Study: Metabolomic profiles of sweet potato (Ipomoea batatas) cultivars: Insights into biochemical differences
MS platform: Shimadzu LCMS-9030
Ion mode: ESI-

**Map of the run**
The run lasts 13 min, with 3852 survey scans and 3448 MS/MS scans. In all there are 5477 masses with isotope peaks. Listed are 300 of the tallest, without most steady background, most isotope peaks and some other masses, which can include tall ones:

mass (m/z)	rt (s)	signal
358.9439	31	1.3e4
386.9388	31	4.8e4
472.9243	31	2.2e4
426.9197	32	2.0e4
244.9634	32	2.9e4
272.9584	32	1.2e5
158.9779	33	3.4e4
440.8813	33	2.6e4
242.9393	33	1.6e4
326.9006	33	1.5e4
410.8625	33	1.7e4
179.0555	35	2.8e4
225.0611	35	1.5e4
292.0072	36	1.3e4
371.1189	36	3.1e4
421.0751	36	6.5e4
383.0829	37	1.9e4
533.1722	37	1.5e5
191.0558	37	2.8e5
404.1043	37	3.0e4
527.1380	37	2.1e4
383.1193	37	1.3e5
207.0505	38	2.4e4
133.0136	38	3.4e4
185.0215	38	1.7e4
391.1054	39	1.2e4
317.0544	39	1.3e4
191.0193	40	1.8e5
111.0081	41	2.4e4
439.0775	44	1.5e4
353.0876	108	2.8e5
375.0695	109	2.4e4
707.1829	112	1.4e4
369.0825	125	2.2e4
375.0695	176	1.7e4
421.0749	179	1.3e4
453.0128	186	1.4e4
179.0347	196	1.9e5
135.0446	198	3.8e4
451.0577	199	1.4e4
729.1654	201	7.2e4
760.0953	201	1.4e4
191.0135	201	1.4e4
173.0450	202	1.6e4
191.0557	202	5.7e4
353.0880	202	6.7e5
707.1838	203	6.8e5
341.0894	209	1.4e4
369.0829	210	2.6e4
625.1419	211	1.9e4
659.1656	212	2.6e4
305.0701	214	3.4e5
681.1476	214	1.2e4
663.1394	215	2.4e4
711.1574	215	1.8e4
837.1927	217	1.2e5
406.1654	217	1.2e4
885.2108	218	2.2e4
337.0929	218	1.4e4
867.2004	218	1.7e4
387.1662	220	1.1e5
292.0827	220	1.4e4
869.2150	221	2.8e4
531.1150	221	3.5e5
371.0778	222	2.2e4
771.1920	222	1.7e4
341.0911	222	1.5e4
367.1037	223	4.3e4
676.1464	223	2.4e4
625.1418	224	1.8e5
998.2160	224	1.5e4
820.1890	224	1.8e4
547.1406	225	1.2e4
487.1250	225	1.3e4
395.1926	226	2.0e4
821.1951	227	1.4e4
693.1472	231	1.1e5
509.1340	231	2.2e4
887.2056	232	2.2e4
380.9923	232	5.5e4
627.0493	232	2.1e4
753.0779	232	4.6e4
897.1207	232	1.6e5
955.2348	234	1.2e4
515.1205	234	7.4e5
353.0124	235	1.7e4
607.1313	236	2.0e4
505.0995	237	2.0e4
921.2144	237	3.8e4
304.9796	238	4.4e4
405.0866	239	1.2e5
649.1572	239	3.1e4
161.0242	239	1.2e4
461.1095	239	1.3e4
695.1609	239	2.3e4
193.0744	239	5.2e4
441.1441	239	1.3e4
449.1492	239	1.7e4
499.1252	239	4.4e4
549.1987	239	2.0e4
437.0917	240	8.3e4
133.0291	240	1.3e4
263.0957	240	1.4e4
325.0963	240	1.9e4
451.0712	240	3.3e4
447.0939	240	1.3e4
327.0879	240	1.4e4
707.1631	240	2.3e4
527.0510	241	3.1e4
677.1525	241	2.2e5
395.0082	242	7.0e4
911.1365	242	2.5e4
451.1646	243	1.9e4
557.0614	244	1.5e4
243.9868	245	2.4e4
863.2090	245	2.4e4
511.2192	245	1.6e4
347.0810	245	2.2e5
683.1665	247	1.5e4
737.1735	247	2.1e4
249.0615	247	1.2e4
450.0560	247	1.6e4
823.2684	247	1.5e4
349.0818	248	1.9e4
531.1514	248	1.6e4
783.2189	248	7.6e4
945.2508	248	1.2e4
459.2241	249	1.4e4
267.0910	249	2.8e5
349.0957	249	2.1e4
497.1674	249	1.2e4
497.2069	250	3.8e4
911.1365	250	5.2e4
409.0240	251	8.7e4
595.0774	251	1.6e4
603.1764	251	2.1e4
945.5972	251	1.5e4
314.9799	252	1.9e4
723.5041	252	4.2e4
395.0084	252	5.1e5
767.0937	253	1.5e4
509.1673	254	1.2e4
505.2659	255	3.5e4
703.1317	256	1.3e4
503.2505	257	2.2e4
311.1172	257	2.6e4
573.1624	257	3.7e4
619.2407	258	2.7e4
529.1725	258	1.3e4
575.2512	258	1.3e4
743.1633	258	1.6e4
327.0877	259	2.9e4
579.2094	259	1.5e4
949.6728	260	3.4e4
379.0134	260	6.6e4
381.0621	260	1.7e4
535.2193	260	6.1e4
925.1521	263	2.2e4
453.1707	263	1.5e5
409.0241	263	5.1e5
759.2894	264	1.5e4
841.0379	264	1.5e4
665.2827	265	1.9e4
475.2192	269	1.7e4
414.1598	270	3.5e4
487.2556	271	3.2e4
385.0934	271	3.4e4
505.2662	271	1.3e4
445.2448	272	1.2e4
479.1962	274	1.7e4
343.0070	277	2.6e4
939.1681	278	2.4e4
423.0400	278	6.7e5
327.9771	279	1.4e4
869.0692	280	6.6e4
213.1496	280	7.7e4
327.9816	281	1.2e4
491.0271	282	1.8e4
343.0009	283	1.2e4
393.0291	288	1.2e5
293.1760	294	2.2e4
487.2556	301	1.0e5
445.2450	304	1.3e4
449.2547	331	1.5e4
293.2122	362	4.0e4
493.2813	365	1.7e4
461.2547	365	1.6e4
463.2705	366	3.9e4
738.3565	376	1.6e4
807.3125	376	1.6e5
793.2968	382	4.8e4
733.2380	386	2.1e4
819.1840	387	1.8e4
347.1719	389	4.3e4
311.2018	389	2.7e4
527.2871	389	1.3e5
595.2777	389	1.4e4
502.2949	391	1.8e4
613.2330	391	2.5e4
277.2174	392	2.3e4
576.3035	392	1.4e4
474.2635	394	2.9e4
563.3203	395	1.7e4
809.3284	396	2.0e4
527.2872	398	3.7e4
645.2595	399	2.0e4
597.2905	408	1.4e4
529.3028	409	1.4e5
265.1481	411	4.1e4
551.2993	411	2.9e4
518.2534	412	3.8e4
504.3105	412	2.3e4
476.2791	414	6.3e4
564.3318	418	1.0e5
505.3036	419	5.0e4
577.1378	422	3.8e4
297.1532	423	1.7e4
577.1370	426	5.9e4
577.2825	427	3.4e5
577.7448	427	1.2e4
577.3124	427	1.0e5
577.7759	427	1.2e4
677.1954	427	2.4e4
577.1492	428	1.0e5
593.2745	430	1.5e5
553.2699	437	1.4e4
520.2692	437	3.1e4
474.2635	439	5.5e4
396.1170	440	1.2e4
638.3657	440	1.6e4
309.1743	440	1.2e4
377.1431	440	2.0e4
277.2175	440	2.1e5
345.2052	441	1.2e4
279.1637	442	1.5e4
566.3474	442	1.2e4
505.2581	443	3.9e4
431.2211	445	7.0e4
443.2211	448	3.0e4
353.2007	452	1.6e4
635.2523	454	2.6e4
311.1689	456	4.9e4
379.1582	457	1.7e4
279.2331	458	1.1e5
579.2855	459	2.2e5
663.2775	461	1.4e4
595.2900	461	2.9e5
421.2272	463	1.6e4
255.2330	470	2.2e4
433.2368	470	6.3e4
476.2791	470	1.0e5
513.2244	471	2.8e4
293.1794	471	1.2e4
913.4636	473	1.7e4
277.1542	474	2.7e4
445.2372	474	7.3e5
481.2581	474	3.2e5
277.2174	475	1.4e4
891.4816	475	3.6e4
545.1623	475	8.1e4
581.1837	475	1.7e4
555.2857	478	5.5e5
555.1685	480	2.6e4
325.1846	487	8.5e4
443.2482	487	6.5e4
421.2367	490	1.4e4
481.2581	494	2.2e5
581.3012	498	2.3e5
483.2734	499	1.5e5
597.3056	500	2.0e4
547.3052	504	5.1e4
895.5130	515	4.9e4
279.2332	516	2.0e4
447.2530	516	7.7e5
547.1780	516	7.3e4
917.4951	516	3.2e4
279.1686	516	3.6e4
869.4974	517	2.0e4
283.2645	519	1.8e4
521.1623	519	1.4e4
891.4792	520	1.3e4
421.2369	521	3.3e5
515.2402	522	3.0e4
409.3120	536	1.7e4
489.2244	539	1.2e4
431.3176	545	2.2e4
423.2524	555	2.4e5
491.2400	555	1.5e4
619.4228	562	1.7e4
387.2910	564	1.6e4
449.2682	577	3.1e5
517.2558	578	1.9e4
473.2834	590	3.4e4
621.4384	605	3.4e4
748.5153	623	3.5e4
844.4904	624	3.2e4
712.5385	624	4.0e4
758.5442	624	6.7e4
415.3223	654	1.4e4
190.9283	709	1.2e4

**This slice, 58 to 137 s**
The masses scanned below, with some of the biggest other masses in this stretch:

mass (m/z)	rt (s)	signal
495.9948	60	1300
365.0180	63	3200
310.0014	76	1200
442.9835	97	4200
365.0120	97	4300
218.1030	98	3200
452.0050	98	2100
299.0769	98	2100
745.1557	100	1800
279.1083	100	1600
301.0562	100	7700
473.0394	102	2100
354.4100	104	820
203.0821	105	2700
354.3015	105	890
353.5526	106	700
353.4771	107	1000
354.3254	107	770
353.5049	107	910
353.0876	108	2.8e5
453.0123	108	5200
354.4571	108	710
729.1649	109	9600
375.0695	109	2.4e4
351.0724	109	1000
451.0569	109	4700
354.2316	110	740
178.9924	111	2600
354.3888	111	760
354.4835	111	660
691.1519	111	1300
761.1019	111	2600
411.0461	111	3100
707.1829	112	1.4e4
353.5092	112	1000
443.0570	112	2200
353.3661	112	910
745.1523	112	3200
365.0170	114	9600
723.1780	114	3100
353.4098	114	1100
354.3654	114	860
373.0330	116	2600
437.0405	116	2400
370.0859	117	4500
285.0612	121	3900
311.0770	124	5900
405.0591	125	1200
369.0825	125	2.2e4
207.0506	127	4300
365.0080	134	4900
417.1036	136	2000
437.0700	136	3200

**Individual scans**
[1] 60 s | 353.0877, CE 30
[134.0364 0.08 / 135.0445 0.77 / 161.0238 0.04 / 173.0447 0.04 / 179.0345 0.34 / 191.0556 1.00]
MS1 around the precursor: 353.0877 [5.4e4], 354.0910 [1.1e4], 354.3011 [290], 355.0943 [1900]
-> Chlorogenic Acid, C16H18O9, [M-H]-, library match (level 2). SMILES O=C(C=Cc1ccc(O)c(O)c1)OC1CC(O)(C(=O)O)CC(O)C1O. Belongs to Organic oxygen compounds > Organooxygen compounds.
Peaks: m/z 191.0556 C7H11O6- quinate; m/z 179.0345 C9H7O4- caffeate; m/z 173.0447 C7H9O5- (piece *C1CC(O)(C(=O)O)CC(O)C1O); m/z 161.0238 C9H5O3- (piece *C(=O)C=Cc1ccc(O)c(O)c1); m/z 135.0445 C8H7O2- (piece *C=Cc1ccc(O)c(O)c1)

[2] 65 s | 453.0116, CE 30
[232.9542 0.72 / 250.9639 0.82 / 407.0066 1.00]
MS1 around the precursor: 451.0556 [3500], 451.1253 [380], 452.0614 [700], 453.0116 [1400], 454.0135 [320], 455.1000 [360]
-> Likely inorganic or metal-containing ion. Estimated probability 0.80.

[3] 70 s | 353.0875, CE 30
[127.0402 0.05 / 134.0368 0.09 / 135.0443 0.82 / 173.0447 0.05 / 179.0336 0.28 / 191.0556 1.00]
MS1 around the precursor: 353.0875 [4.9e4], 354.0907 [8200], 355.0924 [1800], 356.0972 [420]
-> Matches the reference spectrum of Chlorogenic Acid. Formula C16H18O9, ion [M-H]-, structure O=C(C=Cc1ccc(O)c(O)c1)OC1CC(O)(C(=O)O)CC(O)C1O. Class: Organooxygen compounds.
Peaks: m/z 191.0556 C7H11O6- quinate; m/z 179.0336 C9H7O4- caffeate; m/z 173.0447 C7H9O5- (piece *C1CC(O)(C(=O)O)CC(O)C1O); m/z 135.0443 C8H7O2- (piece *C=Cc1ccc(O)c(O)c1); m/z 127.0402 C6H7O3-

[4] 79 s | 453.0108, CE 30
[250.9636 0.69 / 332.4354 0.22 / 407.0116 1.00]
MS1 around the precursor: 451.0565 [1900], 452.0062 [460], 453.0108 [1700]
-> Likely inorganic or metal-containing ion. This scan alone may not settle the call. Estimated probability 0.78.

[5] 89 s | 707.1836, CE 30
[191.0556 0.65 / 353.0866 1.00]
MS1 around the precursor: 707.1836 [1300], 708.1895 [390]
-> This mass peaks at the same time as that of scan 1, and the two masses fit one molecule, C16H18O9, as [M-H]- there and [2M-H]- here. So this ion is probably C32H35O18-.
Peaks: m/z 353.0866 C16H17O9-; m/z 191.0556 C7H11O6-

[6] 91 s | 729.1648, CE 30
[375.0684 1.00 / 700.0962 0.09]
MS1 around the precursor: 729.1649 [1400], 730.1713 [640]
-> This mass peaks at the same time as that of scan 1, and the two masses fit one molecule, C16H18O9, as [M-H]- there and [2M+Na-2H]- here. So this ion is probably C32H34NaO18-.
Peaks: m/z 375.0684 C16H16NaO9-

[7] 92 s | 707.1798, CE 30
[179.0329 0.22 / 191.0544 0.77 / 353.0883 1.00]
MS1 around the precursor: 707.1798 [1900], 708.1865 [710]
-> This mass peaks at the same time as that of scan 1, and the two masses fit one molecule, C16H18O9, as [M-H]- there and [2M-H]- here. That would make the ion C32H35O18-.
Peaks: m/z 353.0883 C16H17O9-

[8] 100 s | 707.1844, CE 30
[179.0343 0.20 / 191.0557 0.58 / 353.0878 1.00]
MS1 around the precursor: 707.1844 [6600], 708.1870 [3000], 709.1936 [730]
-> This mass peaks at the same time as that of scan 1, and the two masses fit one molecule, C16H18O9, as [M-H]- there and [2M-H]- here. The ion is then C32H35O18-.
Peaks: m/z 353.0878 C16H17O9-; m/z 191.0557 C7H11O6-; m/z 179.0343 C9H7O4-

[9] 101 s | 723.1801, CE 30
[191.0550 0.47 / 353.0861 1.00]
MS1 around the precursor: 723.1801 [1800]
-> Ion formula probably C32H35O19-. Estimated probability 0.64. Likely class: Organooxygen compounds.
Peaks: m/z 353.0861 C16H17O9-; m/z 191.0550 C7H11O6-

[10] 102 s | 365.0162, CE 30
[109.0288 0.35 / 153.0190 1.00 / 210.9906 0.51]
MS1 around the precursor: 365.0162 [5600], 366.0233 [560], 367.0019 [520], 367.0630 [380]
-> Composition C12H13O11S-; not identified further. This scan alone may not settle the call. Estimated probability 0.97.
Peaks: m/z 210.9906 C5H7O7S-; m/z 153.0190 C7H5O4-; m/z 109.0288 C6H5O2-

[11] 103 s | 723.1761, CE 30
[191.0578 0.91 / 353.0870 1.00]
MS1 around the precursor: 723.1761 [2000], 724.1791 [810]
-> Ion formula probably C32H35O19-. Estimated probability 0.64. Likely class: Organooxygen compounds.
Peaks: m/z 353.0870 C16H17O9-

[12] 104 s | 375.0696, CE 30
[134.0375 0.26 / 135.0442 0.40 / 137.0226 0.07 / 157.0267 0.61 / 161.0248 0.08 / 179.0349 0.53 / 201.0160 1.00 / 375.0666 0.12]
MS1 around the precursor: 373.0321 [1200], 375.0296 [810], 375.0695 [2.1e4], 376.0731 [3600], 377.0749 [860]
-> This mass peaks at the same time as that of scan 1, and the two masses fit one molecule, C16H18O9, as [M-H]- there and [M+Na-2H]- here. [M+Na-2H]- of C16H18O9; probably Chlorogenic Acid, O=C(C=Cc1ccc(O)c(O)c1)OC1CC(O)(C(=O)O)CC(O)C1O or a near isomer. Estimated probability 0.78. Likely class: Cinnamic acids and derivatives. Another ion of the same compound would help confirm this.
Peaks: m/z 375.0666 C16H16NaO9- (precursor); m/z 201.0160 C9H6NaO4-; m/z 179.0349 C9H7O4-; m/z 161.0248 C9H5O3-; m/z 157.0267 C8H6NaO2-; m/z 137.0226 C5H6NaO3-; m/z 135.0442 C8H7O2-; m/z 134.0375 C8H6O2-•

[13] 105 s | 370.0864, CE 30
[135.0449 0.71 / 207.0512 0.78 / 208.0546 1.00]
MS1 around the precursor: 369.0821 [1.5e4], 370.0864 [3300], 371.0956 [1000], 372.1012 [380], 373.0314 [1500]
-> Likely formula C16H18O10 ([M-H]-, ion C16H17O10-). The selected precursor is its M+1 isotope peak. Estimated probability 0.91.

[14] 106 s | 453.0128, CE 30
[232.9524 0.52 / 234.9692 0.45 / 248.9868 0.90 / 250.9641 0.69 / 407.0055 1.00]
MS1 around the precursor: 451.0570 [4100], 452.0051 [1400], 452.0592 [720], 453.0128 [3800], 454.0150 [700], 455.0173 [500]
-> Likely inorganic or metal-containing ion. Estimated probability 0.80.

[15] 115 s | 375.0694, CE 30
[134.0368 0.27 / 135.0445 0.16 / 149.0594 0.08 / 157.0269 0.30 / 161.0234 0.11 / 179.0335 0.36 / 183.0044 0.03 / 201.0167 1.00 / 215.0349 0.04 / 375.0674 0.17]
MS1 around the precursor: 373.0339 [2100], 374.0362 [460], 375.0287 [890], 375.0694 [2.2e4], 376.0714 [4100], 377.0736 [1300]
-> This mass peaks at the same time as that of scan 1, and the two masses fit one molecule, C16H18O9, as [M-H]- there and [M+Na-2H]- here. [M+Na-2H]- of C16H18O9; probably Chlorogenic Acid, O=C(C=Cc1ccc(O)c(O)c1)OC1CC(O)(C(=O)O)CC(O)C1O or a near isomer. Estimated probability 0.78. Likely class: Cinnamic acids and derivatives. Another ion of the same compound would help confirm this.
Peaks: m/z 375.0674 C16H16NaO9- (precursor); m/z 215.0349 C12H7O4-; m/z 201.0167 C9H6NaO4-; m/z 161.0234 C9H5O3-; m/z 157.0269 C8H6NaO2-; m/z 135.0445 C8H7O2-; m/z 134.0368 C8H6O2-•

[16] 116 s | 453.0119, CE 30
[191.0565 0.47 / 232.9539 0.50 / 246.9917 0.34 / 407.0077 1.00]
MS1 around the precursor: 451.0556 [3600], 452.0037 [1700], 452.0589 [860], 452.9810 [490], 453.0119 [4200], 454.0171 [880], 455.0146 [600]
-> Likely inorganic or metal-containing ion. This scan alone may not settle the call. Estimated probability 0.78.

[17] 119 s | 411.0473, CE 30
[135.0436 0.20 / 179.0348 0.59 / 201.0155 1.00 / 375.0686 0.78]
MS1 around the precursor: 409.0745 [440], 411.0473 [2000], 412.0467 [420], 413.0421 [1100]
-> Ion formula probably C18H16ClO9-. Another ion of the same compound would help confirm this.

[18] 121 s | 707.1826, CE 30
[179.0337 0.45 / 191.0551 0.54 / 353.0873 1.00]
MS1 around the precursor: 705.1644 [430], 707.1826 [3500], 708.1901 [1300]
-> This mass peaks at the same time as that of scan 1, and the two masses fit one molecule, C16H18O9, as [M-H]- there and [2M-H]- here. So this ion is probably C32H35O18-.
Peaks: m/z 353.0873 C16H17O9-; m/z 191.0551 C7H11O6-; m/z 179.0337 C9H7O4-

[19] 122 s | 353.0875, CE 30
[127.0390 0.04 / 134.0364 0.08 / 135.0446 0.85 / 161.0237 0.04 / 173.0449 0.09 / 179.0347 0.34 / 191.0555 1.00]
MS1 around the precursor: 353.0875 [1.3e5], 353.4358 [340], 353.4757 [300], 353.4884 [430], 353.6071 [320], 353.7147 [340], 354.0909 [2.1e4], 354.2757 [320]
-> [M-H]- of Chlorogenic Acid (C16H18O9); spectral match. C(=Cc1ccc(O)c(O)c1)C(=O)OC1CC(O)(C(=O)O)CC(O)C1O. (Organic oxygen compounds / Organooxygen compounds).
Peaks: m/z 191.0555 C7H11O6- quinate; m/z 179.0347 C9H7O4- caffeate; m/z 173.0449 C7H9O5- (piece *C1CC(O)(C(=O)O)CC(O)C1O); m/z 161.0237 C9H5O3- (piece *C(=O)C=Cc1ccc(O)c(O)c1); m/z 135.0446 C8H7O2- (piece *C=Cc1ccc(O)c(O)c1); m/z 127.0390 C6H7O3-

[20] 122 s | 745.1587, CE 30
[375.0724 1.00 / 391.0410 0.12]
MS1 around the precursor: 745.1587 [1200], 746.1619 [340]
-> Ion formula probably C32H34NaO19-. Another ion of the same compound would help confirm this. Estimated probability 0.77.
Peaks: m/z 375.0724 C18H15O9-

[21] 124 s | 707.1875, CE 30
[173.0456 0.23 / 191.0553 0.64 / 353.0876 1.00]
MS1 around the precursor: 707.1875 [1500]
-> This mass peaks at the same time as that of scan 1, and the two masses fit one molecule, C16H18O9, as [M-H]- there and [2M-H]- here. So this ion is probably C32H35O18-.
Peaks: m/z 353.0876 C16H17O9-; m/z 191.0553 C7H11O6-; m/z 173.0456 C7H9O5-

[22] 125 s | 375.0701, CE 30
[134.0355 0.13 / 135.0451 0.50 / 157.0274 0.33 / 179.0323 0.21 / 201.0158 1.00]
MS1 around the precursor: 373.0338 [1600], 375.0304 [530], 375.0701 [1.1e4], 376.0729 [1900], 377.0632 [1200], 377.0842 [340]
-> This mass peaks at the same time as that of scan 1, and the two masses fit one molecule, C16H18O9, as [M-H]- there and [M+Na-2H]- here. [M+Na-2H]- of C16H18O9, probably Chlorogenic Acid, O=C(C=Cc1ccc(O)c(O)c1)OC1CC(O)(C(=O)O)CC(O)C1O. Another ion of the same compound would help confirm this. Estimated probability 0.80.
Peaks: m/z 201.0158 C9H6NaO4-; m/z 179.0323 C7H8NaO4-; m/z 157.0274 C8H6NaO2-; m/z 135.0451 C8H7O2- (piece *C=Cc1ccc(O)c(O)c1)

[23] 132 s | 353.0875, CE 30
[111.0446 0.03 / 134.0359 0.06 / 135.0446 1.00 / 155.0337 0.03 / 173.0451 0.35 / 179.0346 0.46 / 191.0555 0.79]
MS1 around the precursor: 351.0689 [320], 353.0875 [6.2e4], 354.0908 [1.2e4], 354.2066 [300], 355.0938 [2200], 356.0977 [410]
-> Composition C16H17O9-; not identified further. Estimated probability 1.00. Likely class: Cinnamic acids and derivatives.
Peaks: m/z 191.0555 C7H11O6-; m/z 179.0346 C9H7O4-; m/z 173.0451 C7H9O5-; m/z 135.0446 C8H7O2-

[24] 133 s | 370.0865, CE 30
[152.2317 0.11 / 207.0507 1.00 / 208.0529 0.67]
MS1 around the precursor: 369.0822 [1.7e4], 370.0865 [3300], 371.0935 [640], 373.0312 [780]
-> Likely formula C16H18O10 ([M-H]-, ion C16H17O10-). The selected precursor is its M+1 isotope peak. Estimated probability 0.93.

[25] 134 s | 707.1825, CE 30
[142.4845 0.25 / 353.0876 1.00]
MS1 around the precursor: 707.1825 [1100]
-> This mass peaks at the same time as that of scan 1, and together they fit one molecule, C16H18O9, as [M-H]- there and [2M-H]- here. So this ion is probably C32H35O18-.
Peaks: m/z 353.0876 C16H17O9-

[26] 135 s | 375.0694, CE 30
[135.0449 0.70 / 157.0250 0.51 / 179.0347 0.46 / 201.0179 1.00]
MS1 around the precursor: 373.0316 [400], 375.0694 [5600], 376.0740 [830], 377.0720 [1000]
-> This mass peaks at the same time as that of scan 1, and the two masses fit one molecule, C16H18O9, as [M-H]- there and [M+Na-2H]- here. [M+Na-2H]- of C16H18O9, probably Chlorogenic Acid, O=C(C=Cc1ccc(O)c(O)c1)OC1CC(O)(C(=O)O)CC(O)C1O. Estimated probability 0.80. Likely class: Cinnamic acids and derivatives. Another ion of the same compound would help confirm this.
Peaks: m/z 179.0347 C9H7O4- caffeate; m/z 135.0449 C8H7O2- (piece *C=Cc1ccc(O)c(O)c1)

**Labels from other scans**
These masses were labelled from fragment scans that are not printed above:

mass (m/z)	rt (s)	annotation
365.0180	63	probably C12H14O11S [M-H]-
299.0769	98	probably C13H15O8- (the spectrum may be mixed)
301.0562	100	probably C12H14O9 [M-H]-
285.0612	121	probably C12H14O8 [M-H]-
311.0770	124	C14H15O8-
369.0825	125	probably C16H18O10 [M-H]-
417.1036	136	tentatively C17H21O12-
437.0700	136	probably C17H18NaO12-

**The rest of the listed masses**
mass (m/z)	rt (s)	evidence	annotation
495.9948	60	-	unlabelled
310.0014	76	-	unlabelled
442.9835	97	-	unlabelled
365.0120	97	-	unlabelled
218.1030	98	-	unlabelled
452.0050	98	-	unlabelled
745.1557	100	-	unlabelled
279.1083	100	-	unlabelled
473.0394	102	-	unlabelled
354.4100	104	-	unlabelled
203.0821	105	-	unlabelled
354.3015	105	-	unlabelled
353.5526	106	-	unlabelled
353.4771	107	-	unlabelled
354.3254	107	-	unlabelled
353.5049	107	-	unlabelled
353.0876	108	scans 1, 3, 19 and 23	putatively Chlorogenic Acid, C16H18O9 [M-H]-
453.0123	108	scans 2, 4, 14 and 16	probably an inorganic or metal-containing ion
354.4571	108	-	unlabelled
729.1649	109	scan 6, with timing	probably [2M+Na-2H]- of the molecule that gives 353.0876 (putatively Chlorogenic Acid)
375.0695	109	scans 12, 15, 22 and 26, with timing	probably [M+Na-2H]- of the molecule that gives 353.0876 (putatively Chlorogenic Acid)
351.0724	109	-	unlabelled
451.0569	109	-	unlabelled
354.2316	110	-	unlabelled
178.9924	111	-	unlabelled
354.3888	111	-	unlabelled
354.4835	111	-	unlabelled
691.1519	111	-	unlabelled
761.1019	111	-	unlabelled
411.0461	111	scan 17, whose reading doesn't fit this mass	unlabelled
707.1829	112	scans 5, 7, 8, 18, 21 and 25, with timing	probably [2M-H]- of the molecule that gives 353.0876 (putatively Chlorogenic Acid)
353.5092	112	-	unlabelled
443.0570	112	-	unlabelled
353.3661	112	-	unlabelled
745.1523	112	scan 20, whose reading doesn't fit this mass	unlabelled
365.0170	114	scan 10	probably C12H13O11S-
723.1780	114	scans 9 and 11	tentatively C32H35O19-
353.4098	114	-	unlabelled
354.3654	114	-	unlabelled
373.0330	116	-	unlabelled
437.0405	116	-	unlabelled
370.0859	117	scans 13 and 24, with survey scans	probably an isotope peak of 369.0825
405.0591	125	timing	probably [M+Cl]- of the molecule that gives 369.0825 (C16H18O10)
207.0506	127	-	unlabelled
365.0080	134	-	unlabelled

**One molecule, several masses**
- At 108 s, 4 masses probably come from one molecule, putatively Chlorogenic Acid (C16H18O9): 353.0876 [M-H]-, 375.0695 [M+Na-2H]-, 707.1829 [2M-H]- and 729.1649 [2M+Na-2H]-.
- At 125 s, 2 masses probably come from one molecule, C16H18O10: 369.0825 [M-H]- and 405.0591 [M+Cl]-.